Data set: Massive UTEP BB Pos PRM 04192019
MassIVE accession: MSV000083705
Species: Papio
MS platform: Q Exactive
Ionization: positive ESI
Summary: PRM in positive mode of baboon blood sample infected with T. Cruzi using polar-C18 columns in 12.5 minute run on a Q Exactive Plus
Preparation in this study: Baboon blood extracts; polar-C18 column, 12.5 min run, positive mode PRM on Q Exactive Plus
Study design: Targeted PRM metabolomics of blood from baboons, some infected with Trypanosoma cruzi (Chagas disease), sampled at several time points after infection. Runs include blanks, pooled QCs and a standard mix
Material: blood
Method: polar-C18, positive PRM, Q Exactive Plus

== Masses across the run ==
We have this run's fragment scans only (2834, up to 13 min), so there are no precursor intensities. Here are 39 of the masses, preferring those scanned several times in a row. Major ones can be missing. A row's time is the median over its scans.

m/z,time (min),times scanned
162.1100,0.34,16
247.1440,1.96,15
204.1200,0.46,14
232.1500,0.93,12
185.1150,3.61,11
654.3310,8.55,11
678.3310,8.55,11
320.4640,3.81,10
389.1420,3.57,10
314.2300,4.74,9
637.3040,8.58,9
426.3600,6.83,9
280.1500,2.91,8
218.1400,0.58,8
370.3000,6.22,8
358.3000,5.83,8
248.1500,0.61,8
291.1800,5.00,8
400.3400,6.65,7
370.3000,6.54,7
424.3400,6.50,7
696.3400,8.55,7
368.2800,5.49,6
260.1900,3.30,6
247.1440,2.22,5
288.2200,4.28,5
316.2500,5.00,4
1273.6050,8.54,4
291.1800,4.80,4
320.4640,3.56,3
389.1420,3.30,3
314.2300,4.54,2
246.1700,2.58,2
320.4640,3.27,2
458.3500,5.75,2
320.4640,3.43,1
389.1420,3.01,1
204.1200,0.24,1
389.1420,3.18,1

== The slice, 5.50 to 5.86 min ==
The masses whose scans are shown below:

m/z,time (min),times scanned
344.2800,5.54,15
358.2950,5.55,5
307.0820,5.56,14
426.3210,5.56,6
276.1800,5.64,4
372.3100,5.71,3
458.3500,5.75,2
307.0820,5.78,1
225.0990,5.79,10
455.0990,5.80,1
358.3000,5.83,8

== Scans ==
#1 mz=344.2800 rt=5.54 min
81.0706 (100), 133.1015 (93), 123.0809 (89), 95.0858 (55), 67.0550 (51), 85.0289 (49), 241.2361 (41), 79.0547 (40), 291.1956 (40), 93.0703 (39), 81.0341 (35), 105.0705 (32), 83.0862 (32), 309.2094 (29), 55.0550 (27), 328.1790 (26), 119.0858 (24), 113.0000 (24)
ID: The ion is C19H38NO4+. Confidence 0.98.
Fragment ions: 133.1015 = C10H13+; 123.0809 = C8H11O+; 119.0858 = C9H11+; 105.0705 = C8H9+; 95.0858 = C7H11+; 93.0703 = C7H9+; 85.0289 = C4H5O2+; 83.0862 = C6H11+; 81.0706 = C6H9+; 81.0341 = C5H5O+; 79.0547 = C6H7+; 67.0550 = C5H7+; 55.0550 = C4H7+

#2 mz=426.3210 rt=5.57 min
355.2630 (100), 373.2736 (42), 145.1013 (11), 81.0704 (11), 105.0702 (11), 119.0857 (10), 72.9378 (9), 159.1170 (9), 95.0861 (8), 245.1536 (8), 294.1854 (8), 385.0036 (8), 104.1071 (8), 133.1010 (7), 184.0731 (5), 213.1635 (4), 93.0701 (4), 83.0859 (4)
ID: The ion is C24H44NO5+. Confidence 1.00. Likely class: Steroids and steroid derivatives.
Fragment ions: 373.2736 = C24H37O3+ (2 H2O + NH3 lost); 355.2630 = C24H35O2+; 213.1635 = C16H21+; 159.1170 = C12H15+; 145.1013 = C11H13+; 133.1010 = C10H13+; 119.0857 = C9H11+; 105.0702 = C8H9+; 95.0861 = C7H11+; 93.0701 = C7H9+; 83.0859 = C6H11+; 81.0704 = C6H9+

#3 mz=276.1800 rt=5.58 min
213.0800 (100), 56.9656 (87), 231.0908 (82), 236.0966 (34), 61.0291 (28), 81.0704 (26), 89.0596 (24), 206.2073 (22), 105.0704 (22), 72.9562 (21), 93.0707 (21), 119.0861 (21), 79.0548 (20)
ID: Tentative composition C13H26NO5+. A better scan would help confirm this.

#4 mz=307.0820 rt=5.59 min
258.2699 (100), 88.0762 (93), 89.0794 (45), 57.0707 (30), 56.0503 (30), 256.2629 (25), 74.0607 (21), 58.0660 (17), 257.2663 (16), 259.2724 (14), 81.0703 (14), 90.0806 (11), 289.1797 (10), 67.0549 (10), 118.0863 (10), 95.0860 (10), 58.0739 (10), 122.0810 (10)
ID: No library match. Formula: undetermined. Low-mass fragments fit 122.0810 C4H12NO3+, 118.0863 C5H12NO2+, 95.0860 C7H11+, 88.0762 C4H10NO+, 81.0703 C6H9+, 74.0607 C3H8NO+, 67.0549 C5H7+, 58.0660 C3H8N+, 57.0707 C4H9+, 56.0503 C3H6N+.

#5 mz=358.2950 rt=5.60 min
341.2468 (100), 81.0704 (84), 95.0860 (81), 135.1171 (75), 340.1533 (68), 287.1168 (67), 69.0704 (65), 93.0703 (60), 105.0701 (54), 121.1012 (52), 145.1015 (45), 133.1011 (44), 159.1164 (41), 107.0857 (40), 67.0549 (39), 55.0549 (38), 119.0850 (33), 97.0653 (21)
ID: Tentative composition C20H40NO4+. Confidence 0.89. Likely class: Fatty Acyls. A better scan would help confirm this.
Fragment ions: 159.1164 = C12H15+; 145.1015 = C11H13+; 135.1171 = C10H15+; 133.1011 = C10H13+; 121.1012 = C9H13+; 119.0850 = C9H11+; 107.0857 = C8H11+; 105.0701 = C8H9+; 97.0653 = C6H9O+; 95.0860 = C7H11+; 93.0703 = C7H9+; 81.0704 = C6H9+; 69.0704 = C5H9+; 67.0549 = C5H7+; 55.0549 = C4H7+

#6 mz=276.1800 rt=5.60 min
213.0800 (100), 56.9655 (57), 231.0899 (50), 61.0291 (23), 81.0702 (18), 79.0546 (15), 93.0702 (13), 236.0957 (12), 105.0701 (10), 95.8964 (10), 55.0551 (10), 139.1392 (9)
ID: Tentative composition C13H26NO5+. A better scan would help confirm this.

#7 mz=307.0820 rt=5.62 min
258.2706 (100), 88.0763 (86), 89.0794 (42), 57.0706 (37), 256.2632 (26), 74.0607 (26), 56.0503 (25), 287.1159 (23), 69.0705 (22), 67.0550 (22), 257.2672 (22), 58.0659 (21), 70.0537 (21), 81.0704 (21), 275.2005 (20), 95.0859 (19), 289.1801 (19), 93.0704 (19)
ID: Tentative composition C15H15O7+. The call may need more than this one scan.

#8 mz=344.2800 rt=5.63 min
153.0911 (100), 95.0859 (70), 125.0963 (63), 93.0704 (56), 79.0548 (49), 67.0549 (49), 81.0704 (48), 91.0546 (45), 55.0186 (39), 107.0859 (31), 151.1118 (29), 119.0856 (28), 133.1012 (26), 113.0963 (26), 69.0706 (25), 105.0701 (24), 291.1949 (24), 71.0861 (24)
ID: Tentative composition C19H38NO4+. Confidence 0.84.
Fragment ions: 153.0911 = C9H13O2+; 151.1118 = C10H15O+; 133.1012 = C10H13+; 125.0963 = C8H13O+; 119.0856 = C9H11+; 113.0963 = C7H13O+; 107.0859 = C8H11+; 105.0701 = C8H9+; 95.0859 = C7H11+; 93.0704 = C7H9+; 91.0546 = C7H7+; 81.0704 = C6H9+; 79.0548 = C6H7+; 71.0861 = C5H11+; 69.0706 = C5H9+; 67.0549 = C5H7+; 55.0186 = C3H3O+

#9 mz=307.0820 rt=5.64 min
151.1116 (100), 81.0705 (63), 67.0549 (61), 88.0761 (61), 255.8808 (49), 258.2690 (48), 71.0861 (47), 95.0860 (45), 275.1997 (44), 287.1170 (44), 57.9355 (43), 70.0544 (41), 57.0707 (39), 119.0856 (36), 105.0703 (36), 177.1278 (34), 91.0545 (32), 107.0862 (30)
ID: Tentative composition C15H15O7+. The call may need more than this one scan.

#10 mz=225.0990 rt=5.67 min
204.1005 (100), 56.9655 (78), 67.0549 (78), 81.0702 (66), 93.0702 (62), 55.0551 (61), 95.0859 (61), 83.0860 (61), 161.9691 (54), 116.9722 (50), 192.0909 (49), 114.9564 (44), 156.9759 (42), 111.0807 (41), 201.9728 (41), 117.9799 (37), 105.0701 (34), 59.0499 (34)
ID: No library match. Formula: undetermined. Low-mass fragments fit 105.0701 C8H9+, 95.0859 C7H11+, 93.0702 C7H9+, 83.0860 C6H11+, 81.0702 C6H9+, 67.0549 C5H7+, 59.0499 C3H7O+, 55.0551 C4H7+.

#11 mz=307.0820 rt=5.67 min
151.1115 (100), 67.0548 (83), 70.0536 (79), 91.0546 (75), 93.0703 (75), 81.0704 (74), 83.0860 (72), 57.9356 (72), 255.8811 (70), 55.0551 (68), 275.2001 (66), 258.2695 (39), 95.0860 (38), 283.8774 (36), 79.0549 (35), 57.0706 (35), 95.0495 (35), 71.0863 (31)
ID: Tentative composition C15H15O7+. The call may need more than this one scan.

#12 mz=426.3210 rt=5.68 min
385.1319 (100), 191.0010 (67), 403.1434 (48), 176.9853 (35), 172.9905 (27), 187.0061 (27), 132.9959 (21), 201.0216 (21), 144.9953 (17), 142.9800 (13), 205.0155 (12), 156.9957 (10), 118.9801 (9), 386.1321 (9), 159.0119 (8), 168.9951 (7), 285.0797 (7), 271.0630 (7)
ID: The ion is C24H44NO5+. A better scan would help confirm this. Some main peaks are unassigned, so the spectrum may be mixed.

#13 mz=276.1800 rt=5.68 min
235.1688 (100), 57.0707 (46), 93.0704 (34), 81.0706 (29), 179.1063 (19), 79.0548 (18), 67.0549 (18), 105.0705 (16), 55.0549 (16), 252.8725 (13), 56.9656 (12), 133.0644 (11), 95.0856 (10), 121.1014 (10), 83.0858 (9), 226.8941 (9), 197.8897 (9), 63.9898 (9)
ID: Tentative composition C13H26NO5+. A better scan would help confirm this. Confidence 0.76.
Fragment ions: 179.1063 = C11H15O2+; 133.0644 = C9H9O+; 121.1014 = C9H13+; 105.0705 = C8H9+; 95.0856 = C7H11+ (C6H15NO5 lost); 93.0704 = C7H9+; 83.0858 = C6H11+ (C7H15NO5 lost); 81.0706 = C6H9+ (C7H17NO5 lost); 79.0548 = C6H7+; 67.0549 = C5H7+; 57.0707 = C4H9+; 55.0549 = C4H7+

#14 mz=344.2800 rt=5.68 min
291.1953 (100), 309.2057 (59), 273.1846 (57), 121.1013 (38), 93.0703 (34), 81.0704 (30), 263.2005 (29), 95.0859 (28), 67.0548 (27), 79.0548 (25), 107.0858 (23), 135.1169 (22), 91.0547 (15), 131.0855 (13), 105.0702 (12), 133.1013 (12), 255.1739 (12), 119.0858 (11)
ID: The ion is C19H38NO4+. A better scan would help confirm this. Confidence 0.96.
Fragment ions: 263.2005 = C17H27O2+; 135.1169 = C10H15+; 133.1013 = C10H13+; 131.0855 = C10H11+; 121.1013 = C9H13+; 119.0858 = C9H11+; 107.0858 = C8H11+; 105.0702 = C8H9+; 95.0859 = C7H11+; 93.0703 = C7H9+; 91.0547 = C7H7+; 81.0704 = C6H9+; 79.0548 = C6H7+; 67.0548 = C5H7+

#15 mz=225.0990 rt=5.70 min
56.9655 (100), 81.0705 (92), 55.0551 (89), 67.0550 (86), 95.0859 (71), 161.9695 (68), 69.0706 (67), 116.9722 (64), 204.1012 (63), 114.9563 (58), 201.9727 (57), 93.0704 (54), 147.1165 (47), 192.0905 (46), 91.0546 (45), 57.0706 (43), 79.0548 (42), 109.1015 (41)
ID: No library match. Formula: undetermined. Low-mass fragments fit 109.1015 C8H13+, 95.0859 C7H11+, 93.0704 C7H9+, 91.0546 C7H7+, 81.0705 C6H9+, 79.0548 C6H7+, 69.0706 C5H9+, 67.0550 C5H7+, 57.0706 C4H9+, 55.0551 C4H7+. Possible markers: 91.0546 (benzyl or tropylium).

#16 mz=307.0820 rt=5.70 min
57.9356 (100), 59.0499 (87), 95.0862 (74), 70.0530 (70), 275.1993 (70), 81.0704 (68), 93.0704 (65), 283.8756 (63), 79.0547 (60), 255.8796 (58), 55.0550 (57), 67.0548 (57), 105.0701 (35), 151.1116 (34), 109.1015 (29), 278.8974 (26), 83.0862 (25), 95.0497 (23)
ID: Tentative composition C15H15O7+. The call may need more than this one scan. Confidence 0.58.
Fragment ions: 105.0701 = C8H9+; 95.0862 = C7H11+; 95.0497 = C6H7O+; 93.0704 = C7H9+; 81.0704 = C6H9+; 79.0547 = C6H7+; 67.0548 = C5H7+; 59.0499 = C3H7O+; 55.0550 = C4H7+

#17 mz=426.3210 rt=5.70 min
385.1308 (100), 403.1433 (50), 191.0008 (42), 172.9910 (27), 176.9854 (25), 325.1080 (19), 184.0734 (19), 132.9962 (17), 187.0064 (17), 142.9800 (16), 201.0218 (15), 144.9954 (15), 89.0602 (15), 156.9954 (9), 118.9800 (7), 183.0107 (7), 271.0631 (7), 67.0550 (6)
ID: The ion is C24H44NO5+. A better scan would help confirm this. Some main peaks are unassigned, so the spectrum may be mixed.

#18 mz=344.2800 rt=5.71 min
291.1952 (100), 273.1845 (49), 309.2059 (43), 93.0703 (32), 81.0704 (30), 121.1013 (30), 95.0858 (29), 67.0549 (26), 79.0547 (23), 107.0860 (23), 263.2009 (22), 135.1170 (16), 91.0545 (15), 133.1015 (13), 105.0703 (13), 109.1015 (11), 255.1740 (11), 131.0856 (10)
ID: The ion is C19H38NO4+. A better scan would help confirm this. Confidence 0.93.
Fragment ions: 263.2009 = C17H27O2+; 135.1170 = C10H15+; 133.1015 = C10H13+; 131.0856 = C10H11+; 121.1013 = C9H13+; 109.1015 = C8H13+; 107.0860 = C8H11+; 105.0703 = C8H9+; 95.0858 = C7H11+; 93.0703 = C7H9+; 91.0545 = C7H7+; 81.0704 = C6H9+; 79.0547 = C6H7+; 67.0549 = C5H7+

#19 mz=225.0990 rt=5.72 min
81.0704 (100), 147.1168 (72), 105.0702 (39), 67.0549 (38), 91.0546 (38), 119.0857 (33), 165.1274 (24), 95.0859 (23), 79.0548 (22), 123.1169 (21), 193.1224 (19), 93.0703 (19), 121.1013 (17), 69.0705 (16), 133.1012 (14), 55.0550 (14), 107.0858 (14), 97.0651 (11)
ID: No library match. Formula: undetermined. Low-mass fragments fit 121.1013 C9H13+, 119.0857 C9H11+, 107.0858 C8H11+, 105.0702 C8H9+, 95.0859 C7H11+, 93.0703 C7H9+, 91.0546 C7H7+, 81.0704 C6H9+, 79.0548 C6H7+, 69.0705 C5H9+, 67.0549 C5H7+, 55.0550 C4H7+. Possible markers: 91.0546 (benzyl or tropylium).

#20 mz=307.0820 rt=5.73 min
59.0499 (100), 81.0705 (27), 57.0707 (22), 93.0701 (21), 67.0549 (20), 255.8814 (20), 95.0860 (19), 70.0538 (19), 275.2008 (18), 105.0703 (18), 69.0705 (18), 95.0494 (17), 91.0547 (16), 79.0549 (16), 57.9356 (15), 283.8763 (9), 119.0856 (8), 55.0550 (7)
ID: Tentative composition C15H15O7+. The call may need more than this one scan. Confidence 0.57.
Fragment ions: 119.0856 = C9H11+ (C6H4O7 lost); 105.0703 = C8H9+; 95.0860 = C7H11+; 95.0494 = C6H7O+; 93.0701 = C7H9+; 91.0547 = C7H7+; 81.0705 = C6H9+; 79.0549 = C6H7+; 69.0705 = C5H9+; 67.0549 = C5H7+; 59.0499 = C3H7O+; 57.0707 = C4H9+; 55.0550 = C4H7+

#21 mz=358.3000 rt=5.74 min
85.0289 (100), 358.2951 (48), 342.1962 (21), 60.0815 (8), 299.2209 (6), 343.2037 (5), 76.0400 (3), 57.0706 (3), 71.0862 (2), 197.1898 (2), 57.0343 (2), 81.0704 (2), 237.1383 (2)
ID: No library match. Formula: undetermined. Low-mass fragments fit 85.0289 C4H5O2+, 60.0815 C3H10N+. Possible markers: 85.0289 (the acylcarnitine marker).

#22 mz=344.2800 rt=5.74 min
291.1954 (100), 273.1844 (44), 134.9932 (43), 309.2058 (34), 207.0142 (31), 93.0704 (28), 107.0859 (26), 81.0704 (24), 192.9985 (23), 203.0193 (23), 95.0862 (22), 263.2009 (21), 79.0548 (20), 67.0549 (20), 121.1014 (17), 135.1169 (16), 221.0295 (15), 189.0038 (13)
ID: Tentative composition C19H38NO4+. Some main peaks are unassigned, so the spectrum may be mixed.

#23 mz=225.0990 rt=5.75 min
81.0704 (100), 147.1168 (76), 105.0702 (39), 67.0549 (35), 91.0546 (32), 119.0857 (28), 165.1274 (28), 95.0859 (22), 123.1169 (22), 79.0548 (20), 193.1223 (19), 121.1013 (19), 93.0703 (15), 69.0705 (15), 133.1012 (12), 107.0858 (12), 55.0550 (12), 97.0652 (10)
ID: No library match. Formula: undetermined. Low-mass fragments fit 121.1013 C9H13+, 119.0857 C9H11+, 107.0858 C8H11+, 105.0702 C8H9+, 95.0859 C7H11+, 93.0703 C7H9+, 91.0546 C7H7+, 81.0704 C6H9+, 79.0548 C6H7+, 69.0705 C5H9+, 67.0549 C5H7+, 55.0550 C4H7+. Possible markers: 91.0546 (benzyl or tropylium).

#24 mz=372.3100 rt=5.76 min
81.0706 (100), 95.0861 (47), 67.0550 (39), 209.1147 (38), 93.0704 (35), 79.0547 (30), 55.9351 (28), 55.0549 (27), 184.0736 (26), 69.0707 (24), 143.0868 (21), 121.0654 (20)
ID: Tentative composition C21H42NO4+. Confidence 0.64.
Fragment ions: 143.0868 = C11H11+; 121.0654 = C8H9O+; 95.0861 = C7H11+; 93.0704 = C7H9+; 81.0706 = C6H9+; 79.0547 = C6H7+; 69.0707 = C5H9+; 67.0550 = C5H7+; 55.0549 = C4H7+

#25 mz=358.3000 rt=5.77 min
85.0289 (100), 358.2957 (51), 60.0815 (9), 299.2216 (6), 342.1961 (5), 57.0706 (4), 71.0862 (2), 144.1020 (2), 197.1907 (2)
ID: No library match. Formula: undetermined. Low-mass fragments fit 85.0289 C4H5O2+, 60.0815 C3H10N+. Possible markers: 85.0289 (the acylcarnitine marker).

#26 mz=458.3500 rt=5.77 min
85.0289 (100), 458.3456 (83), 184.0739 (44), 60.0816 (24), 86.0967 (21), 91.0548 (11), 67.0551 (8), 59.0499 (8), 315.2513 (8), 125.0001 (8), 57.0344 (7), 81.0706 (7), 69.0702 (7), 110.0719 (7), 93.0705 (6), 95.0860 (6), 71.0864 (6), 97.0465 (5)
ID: CAR 18:1;O2, C25H47NO6, [M+H]+; acylcarnitine by its class-specific fragments.
Fragment ions: 458.3456 = C25H48NO6+ precursor; 315.2513 = C18H35O4+ (C7H13NO2 lost); 95.0860 = C7H11+; 93.0705 = C7H9+; 91.0548 = C7H7+; 86.0967 = C5H12N+; 85.0289 = C4H5O2+; 81.0706 = C6H9+; 71.0864 = C5H11+; 69.0702 = C5H9+; 67.0551 = C5H7+; 60.0816 = C3H10N+; 59.0499 = C3H7O+; 57.0344 = C3H5O+

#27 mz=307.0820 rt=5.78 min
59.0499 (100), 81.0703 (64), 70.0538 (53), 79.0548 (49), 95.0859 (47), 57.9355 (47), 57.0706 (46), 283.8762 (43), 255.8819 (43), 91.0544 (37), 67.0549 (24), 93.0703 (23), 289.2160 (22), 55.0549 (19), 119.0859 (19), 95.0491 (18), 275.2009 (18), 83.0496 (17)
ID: Tentative composition C16H11N4O3+. The call may need more than this one scan.

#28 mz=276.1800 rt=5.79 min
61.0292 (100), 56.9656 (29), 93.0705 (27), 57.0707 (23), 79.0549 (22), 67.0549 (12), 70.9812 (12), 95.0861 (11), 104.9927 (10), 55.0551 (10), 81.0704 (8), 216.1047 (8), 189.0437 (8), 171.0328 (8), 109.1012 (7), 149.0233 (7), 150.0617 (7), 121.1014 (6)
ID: Tentative composition C13H26NO5+. A better scan would help confirm this. Confidence 0.78.
Fragment ions: 121.1014 = C9H13+; 109.1012 = C8H13+ (C5H13NO5 lost); 95.0861 = C7H11+ (C6H15NO5 lost); 93.0705 = C7H9+; 81.0704 = C6H9+ (C7H17NO5 lost); 79.0549 = C6H7+; 67.0549 = C5H7+; 61.0292 = C2H5O2+; 57.0707 = C4H9+; 55.0551 = C4H7+

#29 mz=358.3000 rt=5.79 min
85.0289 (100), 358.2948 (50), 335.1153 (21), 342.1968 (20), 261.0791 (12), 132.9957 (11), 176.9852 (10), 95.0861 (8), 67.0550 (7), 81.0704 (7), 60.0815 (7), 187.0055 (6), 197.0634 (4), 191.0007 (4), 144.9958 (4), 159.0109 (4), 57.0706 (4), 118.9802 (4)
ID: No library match. Formula: undetermined. Low-mass fragments fit 95.0861 C7H11+, 85.0289 C4H5O2+, 81.0704 C6H9+, 67.0550 C5H7+, 60.0815 C3H10N+. Possible markers: 85.0289 (the acylcarnitine marker).

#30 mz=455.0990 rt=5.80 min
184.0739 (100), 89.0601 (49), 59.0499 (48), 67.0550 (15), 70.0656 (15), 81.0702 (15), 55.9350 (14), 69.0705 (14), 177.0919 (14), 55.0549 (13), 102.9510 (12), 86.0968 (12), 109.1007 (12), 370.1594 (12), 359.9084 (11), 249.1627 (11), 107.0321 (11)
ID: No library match. Formula: undetermined. Low-mass fragments fit 89.0601 C4H9O2+, 86.0968 C5H12N+, 81.0702 C6H9+, 70.0656 C4H8N+, 69.0705 C5H9+, 67.0550 C5H7+, 59.0499 C3H7O+, 55.0549 C4H7+. Possible markers: 89.0601 (polyethylene glycol unit).

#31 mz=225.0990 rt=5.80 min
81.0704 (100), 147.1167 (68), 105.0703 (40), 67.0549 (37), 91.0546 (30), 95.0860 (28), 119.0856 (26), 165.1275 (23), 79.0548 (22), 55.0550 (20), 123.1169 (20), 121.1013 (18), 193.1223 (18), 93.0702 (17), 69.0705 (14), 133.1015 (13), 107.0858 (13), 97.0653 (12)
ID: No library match. Formula: undetermined. Low-mass fragments fit 133.1015 C10H13+, 121.1013 C9H13+, 119.0856 C9H11+, 107.0858 C8H11+, 105.0703 C8H9+, 95.0860 C7H11+, 93.0702 C7H9+, 91.0546 C7H7+, 81.0704 C6H9+, 79.0548 C6H7+, 69.0705 C5H9+, 67.0549 C5H7+, 55.0550 C4H7+. Possible markers: 91.0546 (benzyl or tropylium).

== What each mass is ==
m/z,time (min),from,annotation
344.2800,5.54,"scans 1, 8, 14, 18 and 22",C19H38NO4+
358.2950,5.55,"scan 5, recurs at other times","tentatively C20H40NO4+ (perhaps background, or a peak's tail)"
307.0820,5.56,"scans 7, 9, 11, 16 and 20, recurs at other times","tentatively C15H15O7+ (perhaps background, or a peak's tail)"
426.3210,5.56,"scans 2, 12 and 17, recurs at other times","C24H44NO5+ (perhaps background, or a peak's tail)"
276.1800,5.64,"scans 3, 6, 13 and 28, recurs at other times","tentatively C13H26NO5+ (perhaps background, or a peak's tail)"
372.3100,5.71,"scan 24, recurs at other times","tentatively C21H42NO4+ (perhaps background, or a peak's tail)"
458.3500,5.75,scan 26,"CAR 18:1;O2, C25H47NO6 [M+H]+"
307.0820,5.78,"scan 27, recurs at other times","tentatively C16H11N4O3+ (perhaps background, or a peak's tail)"
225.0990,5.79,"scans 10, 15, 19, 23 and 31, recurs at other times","unassigned (perhaps background, or a peak's tail)"
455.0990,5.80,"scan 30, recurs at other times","unassigned (perhaps background, or a peak's tail)"
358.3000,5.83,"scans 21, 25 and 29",unassigned